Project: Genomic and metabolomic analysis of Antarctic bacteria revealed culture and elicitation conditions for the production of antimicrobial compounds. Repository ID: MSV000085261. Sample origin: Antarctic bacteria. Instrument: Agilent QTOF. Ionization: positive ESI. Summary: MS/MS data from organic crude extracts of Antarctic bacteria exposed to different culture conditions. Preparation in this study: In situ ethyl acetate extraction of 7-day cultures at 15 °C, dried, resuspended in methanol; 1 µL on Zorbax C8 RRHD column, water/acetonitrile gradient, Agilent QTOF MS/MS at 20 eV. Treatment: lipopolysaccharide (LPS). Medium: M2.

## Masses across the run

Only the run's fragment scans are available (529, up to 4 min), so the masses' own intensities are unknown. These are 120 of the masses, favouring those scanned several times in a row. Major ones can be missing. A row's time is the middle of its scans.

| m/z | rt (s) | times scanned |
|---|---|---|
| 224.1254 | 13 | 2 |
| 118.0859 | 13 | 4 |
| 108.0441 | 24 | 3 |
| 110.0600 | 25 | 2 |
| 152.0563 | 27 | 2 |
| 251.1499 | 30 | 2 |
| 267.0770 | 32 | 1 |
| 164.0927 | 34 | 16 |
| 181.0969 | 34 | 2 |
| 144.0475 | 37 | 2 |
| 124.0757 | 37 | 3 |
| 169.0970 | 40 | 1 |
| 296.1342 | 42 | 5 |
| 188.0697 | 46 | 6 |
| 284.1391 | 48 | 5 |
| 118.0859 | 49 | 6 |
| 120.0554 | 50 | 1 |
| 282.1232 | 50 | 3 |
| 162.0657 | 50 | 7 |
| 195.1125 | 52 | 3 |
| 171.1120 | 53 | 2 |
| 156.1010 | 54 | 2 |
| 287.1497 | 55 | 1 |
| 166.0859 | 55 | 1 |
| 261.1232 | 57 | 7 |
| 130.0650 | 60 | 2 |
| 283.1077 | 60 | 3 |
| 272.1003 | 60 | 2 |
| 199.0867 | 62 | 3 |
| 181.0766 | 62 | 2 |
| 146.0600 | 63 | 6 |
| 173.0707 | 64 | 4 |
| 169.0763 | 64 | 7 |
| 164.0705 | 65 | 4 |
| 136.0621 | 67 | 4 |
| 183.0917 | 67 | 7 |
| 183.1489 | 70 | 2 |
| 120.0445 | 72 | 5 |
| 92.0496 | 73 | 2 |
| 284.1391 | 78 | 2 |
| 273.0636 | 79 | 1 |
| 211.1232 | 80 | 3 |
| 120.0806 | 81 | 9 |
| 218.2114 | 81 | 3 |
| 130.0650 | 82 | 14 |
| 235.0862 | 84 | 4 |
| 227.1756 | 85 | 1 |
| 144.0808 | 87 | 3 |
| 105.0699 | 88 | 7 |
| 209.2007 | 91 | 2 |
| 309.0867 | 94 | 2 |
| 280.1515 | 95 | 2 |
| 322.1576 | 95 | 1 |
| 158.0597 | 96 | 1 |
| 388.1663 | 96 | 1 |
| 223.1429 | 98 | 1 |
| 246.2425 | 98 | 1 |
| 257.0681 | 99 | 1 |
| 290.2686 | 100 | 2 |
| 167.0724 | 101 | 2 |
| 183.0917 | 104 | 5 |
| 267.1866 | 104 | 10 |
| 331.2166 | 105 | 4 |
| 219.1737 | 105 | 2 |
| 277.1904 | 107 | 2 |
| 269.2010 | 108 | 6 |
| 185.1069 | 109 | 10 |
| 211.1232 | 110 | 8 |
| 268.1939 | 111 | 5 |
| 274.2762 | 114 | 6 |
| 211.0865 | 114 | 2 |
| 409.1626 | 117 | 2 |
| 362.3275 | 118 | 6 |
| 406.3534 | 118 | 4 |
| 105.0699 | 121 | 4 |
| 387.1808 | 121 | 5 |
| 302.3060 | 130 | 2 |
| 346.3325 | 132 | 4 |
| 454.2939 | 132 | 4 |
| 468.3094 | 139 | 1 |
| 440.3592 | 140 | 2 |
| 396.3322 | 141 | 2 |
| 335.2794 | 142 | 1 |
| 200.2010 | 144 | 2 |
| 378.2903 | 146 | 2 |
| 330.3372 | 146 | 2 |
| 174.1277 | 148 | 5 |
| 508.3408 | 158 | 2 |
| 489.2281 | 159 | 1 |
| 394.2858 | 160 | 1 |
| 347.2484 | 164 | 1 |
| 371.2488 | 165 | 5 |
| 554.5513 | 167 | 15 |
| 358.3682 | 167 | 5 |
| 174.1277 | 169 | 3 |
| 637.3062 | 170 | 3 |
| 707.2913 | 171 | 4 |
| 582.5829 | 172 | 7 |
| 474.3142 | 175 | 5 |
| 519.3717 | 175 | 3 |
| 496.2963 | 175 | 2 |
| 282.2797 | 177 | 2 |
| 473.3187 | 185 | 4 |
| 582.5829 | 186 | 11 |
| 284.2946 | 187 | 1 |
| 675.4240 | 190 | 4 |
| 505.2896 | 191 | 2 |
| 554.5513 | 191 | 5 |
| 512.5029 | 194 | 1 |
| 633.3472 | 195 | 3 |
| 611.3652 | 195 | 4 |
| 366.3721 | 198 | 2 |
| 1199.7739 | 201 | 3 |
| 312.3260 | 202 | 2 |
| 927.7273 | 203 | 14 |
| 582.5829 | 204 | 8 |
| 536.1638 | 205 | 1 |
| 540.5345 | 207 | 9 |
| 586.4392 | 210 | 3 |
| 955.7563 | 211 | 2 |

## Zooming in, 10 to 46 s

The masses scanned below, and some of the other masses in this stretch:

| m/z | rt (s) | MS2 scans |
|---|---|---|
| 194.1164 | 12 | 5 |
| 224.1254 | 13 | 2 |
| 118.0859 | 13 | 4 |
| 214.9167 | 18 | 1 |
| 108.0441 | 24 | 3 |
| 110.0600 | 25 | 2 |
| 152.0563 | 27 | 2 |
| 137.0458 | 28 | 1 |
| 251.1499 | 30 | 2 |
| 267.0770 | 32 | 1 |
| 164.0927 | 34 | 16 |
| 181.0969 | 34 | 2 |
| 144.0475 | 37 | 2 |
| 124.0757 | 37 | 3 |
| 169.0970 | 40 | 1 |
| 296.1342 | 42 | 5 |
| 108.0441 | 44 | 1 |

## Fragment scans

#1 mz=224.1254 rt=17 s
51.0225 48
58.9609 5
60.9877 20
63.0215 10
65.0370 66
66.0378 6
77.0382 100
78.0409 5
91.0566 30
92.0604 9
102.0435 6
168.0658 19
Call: Tentative composition C12H18NO3+. This scan alone may not settle the call.
Peak assignments: 51.0225 C4H3+; 63.0215 C5H3+; 65.0370 C5H5+; 77.0382 C6H5+; 168.0658 C8H10NO3+ loss of C4H8

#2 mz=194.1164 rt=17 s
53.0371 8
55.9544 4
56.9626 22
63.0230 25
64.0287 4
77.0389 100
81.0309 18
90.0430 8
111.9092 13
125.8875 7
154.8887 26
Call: Tentative composition C11H16NO2+.
Peak assignments: 53.0371 C4H5+; 63.0230 C5H3+; 77.0389 C6H5+

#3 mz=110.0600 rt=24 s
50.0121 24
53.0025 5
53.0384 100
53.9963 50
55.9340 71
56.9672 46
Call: C6H8NO+; most likely C6H7NO as [M+H]+. No structure assigned. This scan alone may not settle the call.
Peak assignments: 53.0025 C3HO+ loss of C3H7N; 53.0384 C4H5+ loss of C2H3NO; 53.9963 C2NO+ loss of C4H8

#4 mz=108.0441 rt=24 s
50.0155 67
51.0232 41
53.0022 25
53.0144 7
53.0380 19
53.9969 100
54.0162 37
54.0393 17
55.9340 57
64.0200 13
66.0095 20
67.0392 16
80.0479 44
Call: C6H6NO+; most likely C6H5NO as [M+H]+. No structure assigned.
Peak assignments: 51.0232 C4H3+ loss of C2H3NO; 53.0022 C3HO+ loss of C3H5N; 53.0380 C4H5+ loss of C2HNO; 53.9969 C2NO+ loss of C4H6; 80.0479 C5H6N+ loss of CO

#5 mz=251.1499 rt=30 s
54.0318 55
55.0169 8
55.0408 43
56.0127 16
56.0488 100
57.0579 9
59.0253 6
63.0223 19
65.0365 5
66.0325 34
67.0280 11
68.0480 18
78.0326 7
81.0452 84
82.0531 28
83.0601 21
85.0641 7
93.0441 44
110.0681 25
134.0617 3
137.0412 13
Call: Small ions: 81.0452 C4H5N2+, 67.0280 C3H3N2+, 56.0488 C3H6N+, 56.0127 C2H2NO+.

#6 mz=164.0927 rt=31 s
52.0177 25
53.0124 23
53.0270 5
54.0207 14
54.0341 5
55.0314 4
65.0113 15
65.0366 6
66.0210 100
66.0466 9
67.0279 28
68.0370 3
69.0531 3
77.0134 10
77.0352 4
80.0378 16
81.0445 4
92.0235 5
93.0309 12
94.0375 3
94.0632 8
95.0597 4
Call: [M+H]+ of C7H9N5, probably 6-dimethylaminopurine, CN(C)c1ncnc2nc[nH]c12.
Peak assignments: 52.0177 C3H2N+; 53.0124 C2HN2+; 54.0341 C3H4N+; 67.0279 C3H3N2+ loss of C4H7N3; 77.0134 C4HN2+ loss of C3H9N3; 81.0445 C4H5N2+ loss of C3H5N3; 92.0235 C4H2N3+ loss of C3H8N2
Possible structures for C7H9N5 [M+H]+ (probability): 6-dimethylaminopurine, CN(C)c1ncnc2nc[nH]c12: 0.86; none of these: 0.14

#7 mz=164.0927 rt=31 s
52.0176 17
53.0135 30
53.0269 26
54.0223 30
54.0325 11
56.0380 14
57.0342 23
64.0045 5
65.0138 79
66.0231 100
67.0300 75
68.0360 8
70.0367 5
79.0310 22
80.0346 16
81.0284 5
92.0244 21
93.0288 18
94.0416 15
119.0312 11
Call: Ion formula C7H10N5+; adduct and structure open.
Peak assignments: 52.0176 C3H2N+; 53.0135 C2HN2+; 65.0138 C3HN2+ loss of C4H9N3; 67.0300 C3H3N2+ loss of C4H7N3; 92.0244 C4H2N3+ loss of C3H8N2

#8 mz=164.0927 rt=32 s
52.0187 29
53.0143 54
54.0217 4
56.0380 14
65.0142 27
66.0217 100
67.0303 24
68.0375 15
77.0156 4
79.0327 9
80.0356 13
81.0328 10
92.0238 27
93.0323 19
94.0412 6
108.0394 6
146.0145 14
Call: [M+H]+ of C7H9N5, probably 6-dimethylaminopurine, CN(C)c1ncnc2nc[nH]c12.
Peak assignments: 52.0187 C3H2N+; 53.0143 C2HN2+; 65.0142 C3HN2+ loss of C4H9N3; 67.0303 C3H3N2+ loss of C4H7N3; 92.0238 C4H2N3+ loss of C3H8N2; 94.0412 C4H4N3+ loss of C3H6N2
Possible structures for C7H9N5 [M+H]+ (probability): 6-dimethylaminopurine, CN(C)c1ncnc2nc[nH]c12: 0.86; none of these: 0.14

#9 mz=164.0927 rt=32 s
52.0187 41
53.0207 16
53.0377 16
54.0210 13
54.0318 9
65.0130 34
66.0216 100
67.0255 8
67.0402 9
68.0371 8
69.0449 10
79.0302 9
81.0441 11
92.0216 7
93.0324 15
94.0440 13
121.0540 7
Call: [M+H]+ of C7H9N5, probably 6-dimethylaminopurine, CN(C)c1ncnc2nc[nH]c12.
Peak assignments: 52.0187 C3H2N+; 53.0377 C4H5+; 65.0130 C3HN2+ loss of C4H9N3; 69.0449 C3H5N2+ loss of C4H5N3; 79.0302 C4H3N2+ loss of C3H7N3; 81.0441 C4H5N2+ loss of C3H5N3
Possible structures for C7H9N5 [M+H]+ (probability): 6-dimethylaminopurine, CN(C)c1ncnc2nc[nH]c12: 0.78; N,N-dimethylpurin-4-amine, CN(C)C12N=CN=CC1=NC=N2: 0.05; none of these: 0.17

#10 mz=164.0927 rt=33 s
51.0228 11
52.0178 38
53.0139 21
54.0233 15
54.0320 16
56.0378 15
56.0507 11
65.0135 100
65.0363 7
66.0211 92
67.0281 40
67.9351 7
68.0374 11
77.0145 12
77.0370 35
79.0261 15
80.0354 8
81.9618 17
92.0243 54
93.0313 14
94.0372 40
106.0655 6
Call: [M+H]+ of C7H9N5, probably 6-dimethylaminopurine, CN(C)c1ncnc2nc[nH]c12.
Peak assignments: 51.0228 C4H3+; 52.0178 C3H2N+; 53.0139 C2HN2+; 56.0507 C3H6N+; 65.0135 C3HN2+ loss of C4H9N3; 67.0281 C3H3N2+ loss of C4H7N3; 77.0145 C4HN2+ loss of C3H9N3; 92.0243 C4H2N3+ loss of C3H8N2
Possible structures for C7H9N5 [M+H]+ (probability): 6-dimethylaminopurine, CN(C)c1ncnc2nc[nH]c12: 0.84; none of these: 0.16

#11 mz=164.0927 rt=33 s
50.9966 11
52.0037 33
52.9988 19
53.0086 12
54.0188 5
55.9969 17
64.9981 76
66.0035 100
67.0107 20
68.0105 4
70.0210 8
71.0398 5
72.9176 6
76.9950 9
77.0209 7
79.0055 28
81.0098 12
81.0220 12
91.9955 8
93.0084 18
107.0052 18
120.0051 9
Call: Ion formula C7H10N5+; adduct and structure open. This scan alone may not settle the call. Some main peaks are unassigned, so the spectrum may be mixed.

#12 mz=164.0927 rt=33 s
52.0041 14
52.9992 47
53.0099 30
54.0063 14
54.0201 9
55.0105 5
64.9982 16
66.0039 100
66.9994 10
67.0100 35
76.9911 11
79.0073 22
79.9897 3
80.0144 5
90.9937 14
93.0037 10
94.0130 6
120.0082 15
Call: Ion formula C7H10N5+; adduct and structure open. This scan alone may not settle the call. Some main peaks are unassigned, so the spectrum may be mixed.

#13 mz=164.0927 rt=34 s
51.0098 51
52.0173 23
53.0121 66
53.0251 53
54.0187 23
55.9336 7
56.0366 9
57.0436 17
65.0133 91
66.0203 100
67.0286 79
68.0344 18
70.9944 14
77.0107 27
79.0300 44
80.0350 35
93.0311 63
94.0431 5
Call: [M+H]+ of C7H9N5, probably 6-dimethylaminopurine, CN(C)c1ncnc2nc[nH]c12.
Peak assignments: 52.0173 C3H2N+; 53.0121 C2HN2+; 57.0436 C2H5N2+; 65.0133 C3HN2+ loss of C4H9N3; 67.0286 C3H3N2+ loss of C4H7N3; 79.0300 C4H3N2+ loss of C3H7N3
Possible structures for C7H9N5 [M+H]+ (probability): 6-dimethylaminopurine, CN(C)c1ncnc2nc[nH]c12: 0.86; none of these: 0.14

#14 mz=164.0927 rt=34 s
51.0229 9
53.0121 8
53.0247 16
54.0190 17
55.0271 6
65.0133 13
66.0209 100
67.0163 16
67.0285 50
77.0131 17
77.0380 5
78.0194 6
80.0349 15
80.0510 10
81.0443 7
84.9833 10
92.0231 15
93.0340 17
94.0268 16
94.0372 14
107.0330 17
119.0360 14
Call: [M+H]+ of C7H9N5; best candidate, uncertain: 6-dimethylaminopurine, CN(C)c1ncnc2nc[nH]c12.
Peak assignments: 51.0229 C4H3+; 53.0121 C2HN2+; 65.0133 C3HN2+ loss of C4H9N3; 67.0285 C3H3N2+ loss of C4H7N3; 77.0131 C4HN2+ loss of C3H9N3; 81.0443 C4H5N2+ loss of C3H5N3; 92.0231 C4H2N3+ loss of C3H8N2; 119.0360 C5H3N4+ loss of C2H7N
Possible structures for C7H9N5 [M+H]+ (probability): 6-dimethylaminopurine, CN(C)c1ncnc2nc[nH]c12: 0.68; N,N-dimethylpurin-4-amine, CN(C)C12N=CN=CC1=NC=N2: 0.04; none of these: 0.28

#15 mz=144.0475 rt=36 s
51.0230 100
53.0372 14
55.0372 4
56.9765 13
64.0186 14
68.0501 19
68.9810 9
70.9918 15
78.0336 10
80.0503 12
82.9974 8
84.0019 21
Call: Tentative composition C6H10NOS+.
Peak assignments: 51.0230 C4H3+ loss of C2H7NOS; 53.0372 C4H5+ loss of C2H5NOS; 64.0186 C4H2N+; 68.0501 C4H6N+ loss of C2H4OS; 78.0336 C5H4N+; 80.0503 C5H6N+ loss of CH4OS
Possible structures for C6H9NOS [M+H]+ (probability): 1-isothiocyanato-2-methoxycyclobutane, COC1CCC1N=C=S: 0.08; (4-methylsulfanylfuran-2-yl)methanamine, CSc1coc(CN)c1: 0.05; Raphanusamide, COC=C1CCNC1=S: 0.05; none of these: 0.82

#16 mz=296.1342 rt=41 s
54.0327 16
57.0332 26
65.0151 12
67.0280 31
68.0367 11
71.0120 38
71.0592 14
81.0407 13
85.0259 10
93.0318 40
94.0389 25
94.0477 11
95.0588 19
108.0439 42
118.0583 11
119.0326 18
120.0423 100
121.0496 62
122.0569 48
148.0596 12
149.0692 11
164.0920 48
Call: [M+H]+ of C12H17N5O4, probably N6,N6-Dimethyladenosine, CN(C)c1ncnc2c1ncn2C1OC(CO)C(O)C1O.
Peak assignments: 54.0327 C3H4N+; 57.0332 C3H5O+; 67.0280 C3H3N2+; 71.0120 C3H3O2+; 71.0592 C3H7N2+; 94.0389 C4H4N3+; 95.0588 C5H7N2+; 108.0439 C6H6NO+; 119.0326 C4H7O4+; 164.0920 C7H10N5+ (piece *n1cnc2c(N(C)C)ncnc21)
Possible structures for C12H17N5O4 [M+H]+ (probability): N6,N6-Dimethyladenosine, CN(C)c1ncnc2c1ncn2C1OC(CO)C(O)C1O: 0.74; none of these: 0.26

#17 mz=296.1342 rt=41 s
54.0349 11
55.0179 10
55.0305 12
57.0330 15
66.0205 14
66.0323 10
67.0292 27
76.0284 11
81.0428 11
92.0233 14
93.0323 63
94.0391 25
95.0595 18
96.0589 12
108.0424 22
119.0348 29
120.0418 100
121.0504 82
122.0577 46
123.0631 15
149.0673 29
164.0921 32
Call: [M+H]+ of C12H17N5O4, probably N6,N6-Dimethyladenosine, CN(C)c1ncnc2c1ncn2C1OC(CO)C(O)C1O.
Peak assignments: 54.0349 C3H4N+; 55.0179 C3H3O+; 55.0305 C2H3N2+; 57.0330 C3H5O+; 66.0323 C4H4N+; 67.0292 C3H3N2+; 92.0233 C4H2N3+; 93.0323 C6H5O+; 94.0391 C4H4N3+; 95.0595 C5H7N2+; 164.0921 C7H10N5+ (piece *n1cnc2c(N(C)C)ncnc21)
Possible structures for C12H17N5O4 [M+H]+ (probability): N6,N6-Dimethyladenosine, CN(C)c1ncnc2c1ncn2C1OC(CO)C(O)C1O: 0.75; none of these: 0.25

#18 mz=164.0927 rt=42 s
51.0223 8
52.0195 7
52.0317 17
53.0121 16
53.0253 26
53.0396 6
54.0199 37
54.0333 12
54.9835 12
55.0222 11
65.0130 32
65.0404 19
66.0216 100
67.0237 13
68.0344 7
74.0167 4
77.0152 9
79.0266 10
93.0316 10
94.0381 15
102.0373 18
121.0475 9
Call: [M+H]+ of C7H9N5; best candidate, uncertain: 6-dimethylaminopurine, CN(C)c1ncnc2nc[nH]c12.
Peak assignments: 51.0223 C4H3+; 52.0195 C3H2N+; 53.0121 C2HN2+; 53.0396 C4H5+; 54.0333 C3H4N+; 65.0130 C3HN2+ loss of C4H9N3; 94.0381 C4H4N3+ loss of C3H6N2
Possible structures for C7H9N5 [M+H]+ (probability): 6-dimethylaminopurine, CN(C)c1ncnc2nc[nH]c12: 0.66; none of these: 0.34

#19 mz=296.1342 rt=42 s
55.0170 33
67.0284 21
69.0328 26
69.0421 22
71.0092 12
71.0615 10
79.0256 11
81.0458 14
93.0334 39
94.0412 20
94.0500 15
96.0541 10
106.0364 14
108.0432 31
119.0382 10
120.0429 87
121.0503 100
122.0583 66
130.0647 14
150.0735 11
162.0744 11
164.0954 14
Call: [M+H]+ of C12H17N5O4, probably N6,N6-Dimethyladenosine, CN(C)c1ncnc2c1ncn2C1OC(CO)C(O)C1O.
Peak assignments: 55.0170 C3H3O+; 67.0284 C3H3N2+; 69.0328 C4H5O+; 71.0615 C3H7N2+; 81.0458 C4H5N2+; 93.0334 C6H5O+; 94.0500 C2H8NO3+; 96.0541 C4H6N3+; 108.0432 C6H6NO+; 130.0647 C9H8N+
Possible structures for C12H17N5O4 [M+H]+ (probability): N6,N6-Dimethyladenosine, CN(C)c1ncnc2c1ncn2C1OC(CO)C(O)C1O: 0.74; none of these: 0.26

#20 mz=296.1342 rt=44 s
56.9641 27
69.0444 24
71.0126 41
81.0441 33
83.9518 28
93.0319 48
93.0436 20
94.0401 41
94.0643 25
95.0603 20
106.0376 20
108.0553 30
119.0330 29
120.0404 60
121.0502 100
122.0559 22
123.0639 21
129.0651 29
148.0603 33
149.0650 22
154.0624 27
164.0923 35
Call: [M+H]+ of C12H17N5O4; probably N6,N6-Dimethyladenosine, CN(C)c1ncnc2c1ncn2C1OC(CO)C(O)C1O or a near isomer.
Peak assignments: 69.0444 C3H5N2+; 71.0126 C3H3O2+; 81.0441 C4H5N2+; 93.0436 C5H5N2+; 94.0401 C4H4N3+; 94.0643 C6H8N+; 95.0603 C5H7N2+; 108.0553 C5H6N3+; 119.0330 C4H7O4+; 123.0639 C4H11O4+; 129.0651 C5H9N2O2+; 164.0923 C7H10N5+
Possible structures for C12H17N5O4 [M+H]+ (probability): N6,N6-Dimethyladenosine, CN(C)c1ncnc2c1ncn2C1OC(CO)C(O)C1O: 0.22; CN(C)c1ncnc2ncn(C3OC(CO)C(O)C3O)c12: 0.05; none of these: 0.73

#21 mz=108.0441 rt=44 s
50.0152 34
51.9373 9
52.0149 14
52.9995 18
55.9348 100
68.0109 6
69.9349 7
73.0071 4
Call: Tentative composition C6H6NO+. Some main peaks are unassigned, so the spectrum may be mixed.

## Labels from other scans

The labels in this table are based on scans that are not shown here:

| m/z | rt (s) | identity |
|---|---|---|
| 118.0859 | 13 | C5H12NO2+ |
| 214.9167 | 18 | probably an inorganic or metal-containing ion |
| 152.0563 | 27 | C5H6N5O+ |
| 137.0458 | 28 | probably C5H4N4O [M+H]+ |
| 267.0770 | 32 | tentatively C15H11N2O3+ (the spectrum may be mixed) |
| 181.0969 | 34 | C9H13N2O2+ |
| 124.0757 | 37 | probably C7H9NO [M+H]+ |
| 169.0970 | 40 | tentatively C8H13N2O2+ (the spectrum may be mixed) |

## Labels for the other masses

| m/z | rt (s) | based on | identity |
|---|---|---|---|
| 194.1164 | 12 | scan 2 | tentatively C11H16NO2+ |
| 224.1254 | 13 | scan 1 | tentatively C12H18NO3+ |
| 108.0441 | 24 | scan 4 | probably C6H5NO [M+H]+ |
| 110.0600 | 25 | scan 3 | probably C6H7NO [M+H]+ |
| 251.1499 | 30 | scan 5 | not assigned |
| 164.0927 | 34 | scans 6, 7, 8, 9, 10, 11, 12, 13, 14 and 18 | likely 6-dimethylaminopurine, C7H9N5 [M+H]+ |
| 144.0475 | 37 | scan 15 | tentatively C6H10NOS+ |
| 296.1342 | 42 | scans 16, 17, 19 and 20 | likely N6,N6-Dimethyladenosine, C12H17N5O4 [M+H]+ |
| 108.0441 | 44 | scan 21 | tentatively C6H6NO+ (the spectrum may be mixed) |